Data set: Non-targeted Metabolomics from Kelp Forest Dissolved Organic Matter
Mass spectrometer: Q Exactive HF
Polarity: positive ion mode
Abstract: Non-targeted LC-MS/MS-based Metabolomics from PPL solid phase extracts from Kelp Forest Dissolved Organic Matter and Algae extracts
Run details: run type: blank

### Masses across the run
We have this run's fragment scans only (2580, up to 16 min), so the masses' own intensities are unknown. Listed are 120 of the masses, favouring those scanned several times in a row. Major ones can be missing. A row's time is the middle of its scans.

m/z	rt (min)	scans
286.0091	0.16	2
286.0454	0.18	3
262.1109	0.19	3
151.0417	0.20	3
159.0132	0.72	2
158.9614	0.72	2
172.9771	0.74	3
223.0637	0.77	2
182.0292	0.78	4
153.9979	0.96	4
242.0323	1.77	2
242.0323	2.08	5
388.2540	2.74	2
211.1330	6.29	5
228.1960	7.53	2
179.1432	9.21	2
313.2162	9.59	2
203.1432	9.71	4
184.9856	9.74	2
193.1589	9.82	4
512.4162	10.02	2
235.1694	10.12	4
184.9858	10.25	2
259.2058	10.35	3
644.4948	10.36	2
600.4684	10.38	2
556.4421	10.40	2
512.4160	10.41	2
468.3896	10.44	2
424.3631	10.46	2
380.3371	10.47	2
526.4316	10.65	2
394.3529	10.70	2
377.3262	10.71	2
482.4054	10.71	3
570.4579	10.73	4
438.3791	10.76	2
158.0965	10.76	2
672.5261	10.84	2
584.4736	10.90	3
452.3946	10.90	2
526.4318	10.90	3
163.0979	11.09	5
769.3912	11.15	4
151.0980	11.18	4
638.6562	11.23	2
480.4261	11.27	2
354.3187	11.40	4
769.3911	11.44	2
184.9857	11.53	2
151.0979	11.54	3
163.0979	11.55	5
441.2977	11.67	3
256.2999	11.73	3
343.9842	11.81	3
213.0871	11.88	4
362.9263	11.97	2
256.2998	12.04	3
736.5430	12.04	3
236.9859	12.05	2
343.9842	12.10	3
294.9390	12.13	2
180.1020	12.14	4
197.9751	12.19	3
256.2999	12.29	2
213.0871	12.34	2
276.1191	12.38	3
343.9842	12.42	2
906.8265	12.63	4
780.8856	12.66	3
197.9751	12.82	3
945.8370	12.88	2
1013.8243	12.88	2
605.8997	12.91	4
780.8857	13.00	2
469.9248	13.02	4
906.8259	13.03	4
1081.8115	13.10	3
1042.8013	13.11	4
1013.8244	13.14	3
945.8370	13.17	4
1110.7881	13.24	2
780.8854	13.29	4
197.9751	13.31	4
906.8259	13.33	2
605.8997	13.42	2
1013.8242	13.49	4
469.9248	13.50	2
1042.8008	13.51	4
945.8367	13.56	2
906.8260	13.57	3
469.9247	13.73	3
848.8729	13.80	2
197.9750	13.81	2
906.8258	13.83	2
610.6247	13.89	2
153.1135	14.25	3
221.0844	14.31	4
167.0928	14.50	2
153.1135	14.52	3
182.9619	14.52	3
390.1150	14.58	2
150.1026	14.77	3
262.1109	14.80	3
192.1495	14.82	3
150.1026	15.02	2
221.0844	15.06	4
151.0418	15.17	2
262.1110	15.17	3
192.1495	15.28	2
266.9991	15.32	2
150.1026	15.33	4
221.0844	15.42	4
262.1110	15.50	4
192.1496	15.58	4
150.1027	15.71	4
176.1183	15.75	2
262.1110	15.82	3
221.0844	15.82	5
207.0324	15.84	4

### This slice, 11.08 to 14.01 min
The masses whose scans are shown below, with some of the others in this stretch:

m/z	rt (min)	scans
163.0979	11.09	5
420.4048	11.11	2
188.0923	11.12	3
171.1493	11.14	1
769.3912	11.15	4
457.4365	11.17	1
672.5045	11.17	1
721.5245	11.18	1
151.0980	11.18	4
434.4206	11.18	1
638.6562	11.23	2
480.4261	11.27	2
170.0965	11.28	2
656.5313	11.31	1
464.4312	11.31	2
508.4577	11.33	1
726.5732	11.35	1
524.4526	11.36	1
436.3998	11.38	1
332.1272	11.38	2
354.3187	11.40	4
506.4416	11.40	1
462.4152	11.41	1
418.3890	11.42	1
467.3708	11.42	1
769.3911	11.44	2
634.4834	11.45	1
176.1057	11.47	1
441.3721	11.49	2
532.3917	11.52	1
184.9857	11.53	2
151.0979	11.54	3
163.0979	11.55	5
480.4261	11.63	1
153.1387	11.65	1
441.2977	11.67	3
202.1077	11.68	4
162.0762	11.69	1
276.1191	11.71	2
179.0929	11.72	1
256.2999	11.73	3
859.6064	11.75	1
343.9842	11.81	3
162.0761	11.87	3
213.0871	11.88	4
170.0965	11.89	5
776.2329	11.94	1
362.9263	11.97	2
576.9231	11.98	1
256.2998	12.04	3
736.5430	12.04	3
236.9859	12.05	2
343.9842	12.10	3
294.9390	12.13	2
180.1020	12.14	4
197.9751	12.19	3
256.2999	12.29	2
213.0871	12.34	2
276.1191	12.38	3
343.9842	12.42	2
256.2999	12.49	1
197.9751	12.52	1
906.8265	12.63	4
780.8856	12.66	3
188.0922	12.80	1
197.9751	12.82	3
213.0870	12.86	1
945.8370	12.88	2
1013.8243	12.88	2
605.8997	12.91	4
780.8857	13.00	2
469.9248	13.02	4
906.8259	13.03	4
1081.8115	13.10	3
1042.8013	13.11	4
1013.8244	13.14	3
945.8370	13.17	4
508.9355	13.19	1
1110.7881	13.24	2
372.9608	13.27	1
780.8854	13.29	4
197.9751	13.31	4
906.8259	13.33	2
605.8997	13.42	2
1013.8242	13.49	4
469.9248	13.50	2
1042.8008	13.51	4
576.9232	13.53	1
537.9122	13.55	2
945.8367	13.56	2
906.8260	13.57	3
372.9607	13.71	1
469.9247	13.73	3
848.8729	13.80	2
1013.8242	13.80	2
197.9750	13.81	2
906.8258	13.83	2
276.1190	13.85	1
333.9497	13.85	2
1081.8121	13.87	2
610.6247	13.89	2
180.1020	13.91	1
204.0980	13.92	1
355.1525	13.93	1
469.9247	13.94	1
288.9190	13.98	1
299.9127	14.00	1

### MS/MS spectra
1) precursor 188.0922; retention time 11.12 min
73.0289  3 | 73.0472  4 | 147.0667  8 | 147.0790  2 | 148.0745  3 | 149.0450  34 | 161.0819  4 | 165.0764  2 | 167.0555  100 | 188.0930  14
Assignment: Reads as siloxane background ion.

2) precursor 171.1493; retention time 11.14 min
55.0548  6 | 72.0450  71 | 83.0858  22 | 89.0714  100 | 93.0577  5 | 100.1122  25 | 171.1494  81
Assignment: C9H19N2O+; most likely C9H18N2O as [M+H]+. No structure assigned.
Peak assignments:
55.0548 C4H7+
72.0450 C3H6NO+
83.0858 C6H11+
89.0714 C3H9N2O+
100.1122 C6H14N+
171.1494 C9H19N2O+ precursor
Candidates for C9H18N2O [M+H]+, with the chance of each:
3-Cyclohexyl-1,1-dimethylurea, CN(C)C(=O)NC1CCCCC1, p=14%
other, p=86%

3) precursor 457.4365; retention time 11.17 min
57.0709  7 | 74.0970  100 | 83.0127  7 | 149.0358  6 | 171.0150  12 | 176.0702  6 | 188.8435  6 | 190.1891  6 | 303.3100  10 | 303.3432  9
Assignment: Tentative formulas, best first: C27H57N2O3+ 0.28. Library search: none.

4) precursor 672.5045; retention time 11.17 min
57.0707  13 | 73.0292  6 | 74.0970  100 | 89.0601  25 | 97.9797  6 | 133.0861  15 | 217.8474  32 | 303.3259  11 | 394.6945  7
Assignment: Ion formula probably C34H72NO11+. The selected precursor is its M+2 isotope peak.

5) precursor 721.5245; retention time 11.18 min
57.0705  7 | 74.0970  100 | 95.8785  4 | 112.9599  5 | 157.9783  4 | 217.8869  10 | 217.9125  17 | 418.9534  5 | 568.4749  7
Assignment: No confident formula. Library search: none.

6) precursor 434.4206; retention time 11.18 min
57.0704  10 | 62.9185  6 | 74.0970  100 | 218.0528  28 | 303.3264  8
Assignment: No confident formula. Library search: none.

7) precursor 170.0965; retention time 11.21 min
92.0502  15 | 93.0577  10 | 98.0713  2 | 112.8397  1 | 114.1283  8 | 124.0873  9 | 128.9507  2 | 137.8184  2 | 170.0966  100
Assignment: The ion is C12H12N+. Class: Benzene and substituted derivatives. A better scan would help confirm this.
Peak assignments:
92.0502 C6H6N+
93.0577 C6H7N+•
170.0966 C12H12N+ precursor

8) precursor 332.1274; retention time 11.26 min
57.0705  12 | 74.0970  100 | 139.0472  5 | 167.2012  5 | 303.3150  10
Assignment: Ion formula probably C16H19ClN5O+.
Peak assignments:
57.0705 C4H9+
74.0970 C4H12N+
Candidates for C16H18ClN5O [M+H]+, with the chance of each:
4-(6-chloropurin-9-yl)-2-(diethylaminomethyl)phenol, CCN(CC)Cc1cc(-n2cnc3c(Cl)ncnc32)ccc1O, p=42%
other, p=58%

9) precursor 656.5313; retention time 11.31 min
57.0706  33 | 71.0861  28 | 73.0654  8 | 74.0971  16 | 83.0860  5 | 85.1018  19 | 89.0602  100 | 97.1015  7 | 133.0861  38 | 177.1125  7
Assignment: [M+NH4]+ of C34H70O10; probably CCCCCCCCCCCCCCCCOCCOCCOCCOCCOCCOCCOCCOCCOCCO or a near isomer. Class: Organooxygen compounds.
Peak assignments:
57.0706 C4H9+
71.0861 C5H11+
73.0654 C4H9O+
83.0860 C6H11+
85.1018 C6H13+
97.1015 C7H13+

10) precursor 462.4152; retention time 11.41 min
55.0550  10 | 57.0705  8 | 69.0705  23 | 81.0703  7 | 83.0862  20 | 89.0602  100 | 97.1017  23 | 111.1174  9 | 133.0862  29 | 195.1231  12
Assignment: [M+NH4]+ of C26H52O5; a weak lead is 2-[2-[2-(2-octadec-9-enoxyethoxy)ethoxy]ethoxy]ethanol, CCCCCCCCC=CCCCCCCCCOCCOCCOCCOCCO or something close to it. Class: Organooxygen compounds.
Peak assignments:
55.0550 C4H7+
57.0705 C4H9+
69.0705 C5H9+
81.0703 C6H9+
83.0862 C6H11+
97.1017 C7H13+
111.1174 C8H15+
195.1231 C8H19O5+

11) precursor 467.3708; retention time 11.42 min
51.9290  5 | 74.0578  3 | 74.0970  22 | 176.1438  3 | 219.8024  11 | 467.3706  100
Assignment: Appears at about the same time as scan 10, and together they fit one molecule, C26H52O5, as [M+NH4]+ there and [M+Na]+ here. So this ion is probably C26H52NaO5+.

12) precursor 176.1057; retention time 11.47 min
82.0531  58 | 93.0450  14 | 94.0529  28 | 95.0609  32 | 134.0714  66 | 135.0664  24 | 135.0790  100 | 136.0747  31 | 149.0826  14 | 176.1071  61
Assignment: No confident formula. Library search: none.

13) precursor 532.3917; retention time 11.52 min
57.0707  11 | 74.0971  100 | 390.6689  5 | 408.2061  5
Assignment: Ion formula probably C32H55NO3P+.
Peak assignments:
57.0707 C4H9+

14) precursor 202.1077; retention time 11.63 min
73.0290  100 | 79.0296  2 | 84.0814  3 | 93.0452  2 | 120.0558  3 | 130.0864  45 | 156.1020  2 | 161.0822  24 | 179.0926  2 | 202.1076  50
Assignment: The ion is C9H16NO4+. Class: Carboxylic acids and derivatives.
Peak assignments:
73.0290 C3H5O2+
130.0864 C6H12NO2+
161.0822 C7H13O4+
202.1076 C9H16NO4+ precursor

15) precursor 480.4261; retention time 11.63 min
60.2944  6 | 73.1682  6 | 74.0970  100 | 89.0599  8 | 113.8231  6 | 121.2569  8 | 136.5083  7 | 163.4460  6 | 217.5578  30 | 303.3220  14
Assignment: Ion formula probably C26H58NO6+. Class: Organooxygen compounds. A better scan would help confirm this.

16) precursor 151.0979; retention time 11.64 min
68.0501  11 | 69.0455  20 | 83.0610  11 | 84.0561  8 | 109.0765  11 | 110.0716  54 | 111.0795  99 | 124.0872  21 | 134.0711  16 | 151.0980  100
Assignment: The ion is C7H11N4+.
Peak assignments:
68.0501 C4H6N+
69.0455 C3H5N2+
83.0610 C4H7N2+
84.0561 C3H6N3+
109.0765 C6H9N2+
110.0716 C5H8N3+
124.0872 C6H10N3+
134.0711 C7H8N3+
151.0980 C7H11N4+ precursor

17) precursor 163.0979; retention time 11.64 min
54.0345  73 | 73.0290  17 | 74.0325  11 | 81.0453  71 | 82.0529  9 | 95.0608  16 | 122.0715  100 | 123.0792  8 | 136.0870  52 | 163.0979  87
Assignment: The ion is C8H11N4+.
Peak assignments:
54.0345 C3H4N+
81.0453 C4H5N2+
95.0608 C5H7N2+
122.0715 C6H8N3+
136.0870 C7H10N3+
163.0979 C8H11N4+ precursor

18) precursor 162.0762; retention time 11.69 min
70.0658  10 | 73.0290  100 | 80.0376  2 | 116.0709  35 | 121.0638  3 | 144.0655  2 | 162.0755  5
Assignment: The ion is C6H12NO4+.
Peak assignments:
70.0658 C4H8N+
73.0290 C3H5O2+
116.0709 C5H10NO2+
162.0755 C6H12NO4+ precursor

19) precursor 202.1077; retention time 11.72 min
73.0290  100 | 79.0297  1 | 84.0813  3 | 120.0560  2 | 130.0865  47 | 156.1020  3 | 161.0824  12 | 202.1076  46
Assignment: The ion is C9H16NO4+. Class: Carboxylic acids and derivatives.
Peak assignments:
73.0290 C3H5O2+
130.0865 C6H12NO2+
202.1076 C9H16NO4+ precursor

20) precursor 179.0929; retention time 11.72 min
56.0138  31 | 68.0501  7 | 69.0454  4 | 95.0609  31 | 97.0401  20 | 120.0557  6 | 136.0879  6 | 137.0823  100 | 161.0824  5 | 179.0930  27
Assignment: The ion is C8H11N4O+.
Peak assignments:
56.0138 C2H2NO+
68.0501 C4H6N+
69.0454 C3H5N2+
95.0609 C5H7N2+
97.0401 C4H5N2O+
120.0557 C6H6N3+
136.0879 C7H10N3+
137.0823 C6H9N4+
161.0824 C8H9N4+
179.0930 C8H11N4O+ precursor

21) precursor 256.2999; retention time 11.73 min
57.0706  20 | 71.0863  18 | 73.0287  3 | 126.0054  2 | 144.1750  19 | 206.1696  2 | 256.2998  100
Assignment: The ion is C17H38N+. Class: Organonitrogen compounds.
Peak assignments:
57.0706 C4H9+
71.0863 C5H11+
144.1750 C9H22N+
256.2998 C17H38N+ precursor

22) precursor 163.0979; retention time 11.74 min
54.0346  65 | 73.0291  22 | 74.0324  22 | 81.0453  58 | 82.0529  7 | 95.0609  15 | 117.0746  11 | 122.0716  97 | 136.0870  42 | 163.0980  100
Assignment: The ion is C8H11N4+.
Peak assignments:
54.0346 C3H4N+
81.0453 C4H5N2+
95.0609 C5H7N2+
122.0716 C6H8N3+
136.0870 C7H10N3+
163.0980 C8H11N4+ precursor

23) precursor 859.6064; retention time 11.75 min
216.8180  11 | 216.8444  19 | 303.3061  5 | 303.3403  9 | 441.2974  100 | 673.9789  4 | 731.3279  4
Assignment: Ion formula probably C52H84NaO8+.

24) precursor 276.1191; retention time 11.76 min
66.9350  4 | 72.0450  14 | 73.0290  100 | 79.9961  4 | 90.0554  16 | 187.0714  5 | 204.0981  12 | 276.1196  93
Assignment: The ion is C10H18N3O6+.
Peak assignments:
72.0450 C3H6NO+
73.0290 C3H5O2+
90.0554 C3H8NO2+
187.0714 C7H11N2O4+
204.0981 C7H14N3O4+
276.1196 C10H18N3O6+ precursor

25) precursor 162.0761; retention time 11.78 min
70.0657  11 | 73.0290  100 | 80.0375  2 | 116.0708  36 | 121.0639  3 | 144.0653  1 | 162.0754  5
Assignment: The ion is C6H12NO4+.
Peak assignments:
70.0657 C4H8N+
73.0290 C3H5O2+
116.0708 C5H10NO2+
162.0754 C6H12NO4+ precursor

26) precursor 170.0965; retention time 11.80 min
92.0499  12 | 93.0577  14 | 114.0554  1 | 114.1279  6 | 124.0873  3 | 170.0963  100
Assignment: The ion is C12H12N+. Class: Benzene and substituted derivatives.
Peak assignments:
92.0499 C6H6N+
93.0577 C6H7N+•
170.0963 C12H12N+ precursor

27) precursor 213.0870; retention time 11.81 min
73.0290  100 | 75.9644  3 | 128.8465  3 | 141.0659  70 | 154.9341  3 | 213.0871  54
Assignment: C9H13N2O4+; most likely C9H12N2O4 as [M+H]+. No structure assigned.
Peak assignments:
73.0290 C3H5O2+
141.0659 C6H9N2O2+
213.0871 C9H13N2O4+ precursor

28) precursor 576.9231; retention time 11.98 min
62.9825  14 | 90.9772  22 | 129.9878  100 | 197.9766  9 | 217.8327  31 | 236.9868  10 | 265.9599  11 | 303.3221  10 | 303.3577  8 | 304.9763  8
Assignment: Reads as inorganic or metal-containing ion.

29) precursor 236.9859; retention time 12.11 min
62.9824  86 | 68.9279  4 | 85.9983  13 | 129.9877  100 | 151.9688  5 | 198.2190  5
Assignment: Reads as inorganic or metal-containing ion.

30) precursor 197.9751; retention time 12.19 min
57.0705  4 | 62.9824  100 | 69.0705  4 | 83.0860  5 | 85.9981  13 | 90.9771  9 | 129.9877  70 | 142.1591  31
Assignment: No confident formula. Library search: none.

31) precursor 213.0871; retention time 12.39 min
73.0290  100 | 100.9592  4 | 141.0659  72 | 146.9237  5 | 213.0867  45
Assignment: C9H13N2O4+; most likely C9H12N2O4 as [M+H]+. No structure assigned.
Peak assignments:
73.0290 C3H5O2+
141.0659 C6H9N2O2+
213.0867 C9H13N2O4+ precursor

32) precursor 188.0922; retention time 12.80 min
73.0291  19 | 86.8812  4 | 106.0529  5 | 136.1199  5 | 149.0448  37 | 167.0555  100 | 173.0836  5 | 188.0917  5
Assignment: Reads as siloxane background ion.

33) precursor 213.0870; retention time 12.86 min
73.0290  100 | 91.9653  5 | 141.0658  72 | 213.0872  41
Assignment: C9H13N2O4+; most likely C9H12N2O4 as [M+H]+. No structure assigned.
Peak assignments:
73.0290 C3H5O2+
141.0658 C6H9N2O2+
213.0872 C9H13N2O4+ precursor

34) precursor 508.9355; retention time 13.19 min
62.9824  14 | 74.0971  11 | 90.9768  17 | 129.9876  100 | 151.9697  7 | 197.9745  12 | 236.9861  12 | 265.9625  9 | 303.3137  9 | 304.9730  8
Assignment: Reads as inorganic or metal-containing ion.

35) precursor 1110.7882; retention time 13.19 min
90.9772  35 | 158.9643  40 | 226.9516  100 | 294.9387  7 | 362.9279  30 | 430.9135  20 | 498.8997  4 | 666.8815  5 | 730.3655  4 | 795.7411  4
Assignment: Reads as salt cluster ion.

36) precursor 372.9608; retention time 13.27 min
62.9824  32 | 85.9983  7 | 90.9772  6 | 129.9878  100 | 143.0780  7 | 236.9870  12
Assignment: Reads as inorganic or metal-containing ion.

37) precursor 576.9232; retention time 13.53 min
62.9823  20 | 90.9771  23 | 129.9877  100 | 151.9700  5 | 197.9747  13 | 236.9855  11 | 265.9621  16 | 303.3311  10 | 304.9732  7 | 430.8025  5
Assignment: Reads as inorganic or metal-containing ion.

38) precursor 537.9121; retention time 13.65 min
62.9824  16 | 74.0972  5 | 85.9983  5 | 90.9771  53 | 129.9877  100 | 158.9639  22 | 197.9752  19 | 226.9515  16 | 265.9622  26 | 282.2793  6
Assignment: Reads as inorganic or metal-containing ion.

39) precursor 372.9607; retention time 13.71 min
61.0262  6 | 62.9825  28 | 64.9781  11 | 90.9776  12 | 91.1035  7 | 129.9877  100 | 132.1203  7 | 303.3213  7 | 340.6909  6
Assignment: Reads as inorganic or metal-containing ion.

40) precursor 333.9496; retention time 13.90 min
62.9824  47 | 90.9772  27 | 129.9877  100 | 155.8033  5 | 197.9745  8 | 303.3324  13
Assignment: Reads as inorganic or metal-containing ion.

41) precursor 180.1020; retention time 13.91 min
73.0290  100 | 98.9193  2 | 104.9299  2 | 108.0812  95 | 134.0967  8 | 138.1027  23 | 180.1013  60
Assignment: The ion is C10H14NO2+.
Peak assignments:
73.0290 C3H5O2+
108.0812 C7H10N+
134.0967 C9H12N+
180.1013 C10H14NO2+ precursor

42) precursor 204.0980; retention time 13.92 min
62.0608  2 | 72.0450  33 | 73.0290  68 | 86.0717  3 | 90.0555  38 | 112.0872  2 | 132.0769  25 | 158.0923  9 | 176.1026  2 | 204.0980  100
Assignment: Ion formula probably C7H14N3O4+.
Peak assignments:
72.0450 C3H6NO+
73.0290 C3H5O2+
86.0717 C3H8N3+
90.0555 C3H8NO2+
132.0769 C4H10N3O2+
158.0923 C6H12N3O2+
204.0980 C7H14N3O4+ precursor

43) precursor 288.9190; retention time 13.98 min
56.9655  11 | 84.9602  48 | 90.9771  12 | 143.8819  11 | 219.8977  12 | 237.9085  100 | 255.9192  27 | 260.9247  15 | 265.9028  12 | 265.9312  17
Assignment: Reads as inorganic or metal-containing ion.

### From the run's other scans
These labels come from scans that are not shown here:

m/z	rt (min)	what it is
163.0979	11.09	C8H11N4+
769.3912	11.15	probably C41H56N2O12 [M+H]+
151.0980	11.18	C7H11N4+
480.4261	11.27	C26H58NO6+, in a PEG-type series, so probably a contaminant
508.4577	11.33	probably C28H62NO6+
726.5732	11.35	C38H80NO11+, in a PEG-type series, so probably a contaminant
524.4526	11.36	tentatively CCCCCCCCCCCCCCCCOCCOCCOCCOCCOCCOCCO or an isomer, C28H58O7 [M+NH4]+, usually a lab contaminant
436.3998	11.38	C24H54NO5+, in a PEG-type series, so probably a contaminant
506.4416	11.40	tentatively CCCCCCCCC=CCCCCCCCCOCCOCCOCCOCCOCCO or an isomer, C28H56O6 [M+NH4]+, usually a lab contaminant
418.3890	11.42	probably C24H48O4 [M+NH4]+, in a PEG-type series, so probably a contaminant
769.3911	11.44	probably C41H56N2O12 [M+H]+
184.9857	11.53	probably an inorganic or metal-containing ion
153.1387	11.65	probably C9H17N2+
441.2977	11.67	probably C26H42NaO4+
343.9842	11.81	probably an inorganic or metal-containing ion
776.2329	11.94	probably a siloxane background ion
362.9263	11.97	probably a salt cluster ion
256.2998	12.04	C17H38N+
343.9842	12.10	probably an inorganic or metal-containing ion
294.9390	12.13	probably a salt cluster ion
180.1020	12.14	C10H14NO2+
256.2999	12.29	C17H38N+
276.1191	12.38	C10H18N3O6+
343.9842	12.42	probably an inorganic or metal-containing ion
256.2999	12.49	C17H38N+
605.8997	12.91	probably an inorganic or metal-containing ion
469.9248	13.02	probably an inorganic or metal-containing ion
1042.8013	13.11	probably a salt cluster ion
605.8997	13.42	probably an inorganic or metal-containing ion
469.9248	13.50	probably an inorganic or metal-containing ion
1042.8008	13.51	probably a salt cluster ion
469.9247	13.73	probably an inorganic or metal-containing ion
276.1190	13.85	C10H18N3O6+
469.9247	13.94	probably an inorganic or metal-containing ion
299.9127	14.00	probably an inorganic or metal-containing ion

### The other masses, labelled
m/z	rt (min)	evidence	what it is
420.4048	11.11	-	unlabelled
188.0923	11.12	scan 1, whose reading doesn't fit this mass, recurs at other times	unlabelled (perhaps background, or a peak's tail)
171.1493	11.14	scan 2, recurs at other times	probably C9H18N2O [M+H]+ (perhaps background, or a peak's tail)
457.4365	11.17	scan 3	unlabelled
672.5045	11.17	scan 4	perhaps an isotope peak of C34H72NO11+
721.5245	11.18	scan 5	unlabelled
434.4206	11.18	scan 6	unlabelled
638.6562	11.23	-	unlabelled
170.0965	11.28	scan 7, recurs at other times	probably C12H12N+ (perhaps background, or a peak's tail)
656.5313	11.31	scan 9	likely CCCCCCCCCCCCCCCCOCCOCCOCCOCCOCCOCCOCCOCCOCCO or an isomer, C34H70O10 [M+NH4]+, usually a lab contaminant
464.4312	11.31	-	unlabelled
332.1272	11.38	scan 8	tentatively C16H19ClN5O+
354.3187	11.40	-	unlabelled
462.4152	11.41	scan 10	tentatively 2-[2-[2-(2-octadec-9-enoxyethoxy)ethoxy]ethoxy]ethanol or an isomer, C26H52O5 [M+NH4]+, usually a lab contaminant
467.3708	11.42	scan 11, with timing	probably [M+Na]+ of the molecule that gives 462.4152 (C26H52O5), usually a lab contaminant
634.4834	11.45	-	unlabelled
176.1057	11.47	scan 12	unlabelled
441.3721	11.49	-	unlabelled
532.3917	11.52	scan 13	tentatively C32H55NO3P+
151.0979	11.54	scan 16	C7H11N4+
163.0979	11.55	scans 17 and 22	C8H11N4+
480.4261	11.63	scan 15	tentatively C26H58NO6+, in a PEG-type series, so probably a contaminant
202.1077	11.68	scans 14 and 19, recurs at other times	C9H16NO4+ (perhaps background, or a peak's tail)
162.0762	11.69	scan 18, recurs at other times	C6H12NO4+ (perhaps background, or a peak's tail)
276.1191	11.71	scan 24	C10H18N3O6+
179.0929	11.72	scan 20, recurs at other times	C8H11N4O+ (perhaps background, or a peak's tail)
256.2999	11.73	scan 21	C17H38N+
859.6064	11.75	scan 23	tentatively C52H84NaO8+
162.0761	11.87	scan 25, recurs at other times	C6H12NO4+ (perhaps background, or a peak's tail)
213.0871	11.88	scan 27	probably C9H12N2O4 [M+H]+
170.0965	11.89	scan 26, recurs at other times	C12H12N+ (perhaps background, or a peak's tail)
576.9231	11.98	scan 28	probably an inorganic or metal-containing ion
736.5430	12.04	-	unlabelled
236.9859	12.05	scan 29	probably an inorganic or metal-containing ion
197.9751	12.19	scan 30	unlabelled
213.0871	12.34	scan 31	probably C9H12N2O4 [M+H]+
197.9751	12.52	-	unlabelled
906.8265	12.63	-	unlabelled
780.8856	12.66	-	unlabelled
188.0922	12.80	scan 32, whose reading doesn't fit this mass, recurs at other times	unlabelled (perhaps background, or a peak's tail)
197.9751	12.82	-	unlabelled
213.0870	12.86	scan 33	probably C9H12N2O4 [M+H]+
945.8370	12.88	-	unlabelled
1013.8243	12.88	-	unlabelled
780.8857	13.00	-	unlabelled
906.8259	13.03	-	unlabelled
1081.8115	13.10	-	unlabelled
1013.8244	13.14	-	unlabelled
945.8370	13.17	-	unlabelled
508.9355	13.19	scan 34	probably an inorganic or metal-containing ion
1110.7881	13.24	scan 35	probably a salt cluster ion
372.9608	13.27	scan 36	probably an inorganic or metal-containing ion
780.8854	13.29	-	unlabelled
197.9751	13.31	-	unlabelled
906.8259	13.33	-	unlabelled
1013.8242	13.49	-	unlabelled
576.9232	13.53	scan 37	probably an inorganic or metal-containing ion
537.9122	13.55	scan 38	probably an inorganic or metal-containing ion
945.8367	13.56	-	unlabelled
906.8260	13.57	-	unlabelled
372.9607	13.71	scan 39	probably an inorganic or metal-containing ion
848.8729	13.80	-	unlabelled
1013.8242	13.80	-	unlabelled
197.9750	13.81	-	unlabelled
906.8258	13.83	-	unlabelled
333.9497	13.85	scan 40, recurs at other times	probably an inorganic or metal-containing ion (perhaps background, or a peak's tail)
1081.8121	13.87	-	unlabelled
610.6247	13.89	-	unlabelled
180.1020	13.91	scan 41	C10H14NO2+
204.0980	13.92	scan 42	tentatively C7H14N3O4+
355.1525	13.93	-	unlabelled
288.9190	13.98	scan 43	probably an inorganic or metal-containing ion

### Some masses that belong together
- At 11.41 min, 2 masses probably come from one molecule, tentatively 2-[2-[2-(2-octadec-9-enoxyethoxy)ethoxy]ethoxy]ethanol or an isomer (C26H52O5), usually a lab contaminant: 462.4152 [M+NH4]+ and 467.3708 [M+Na]+.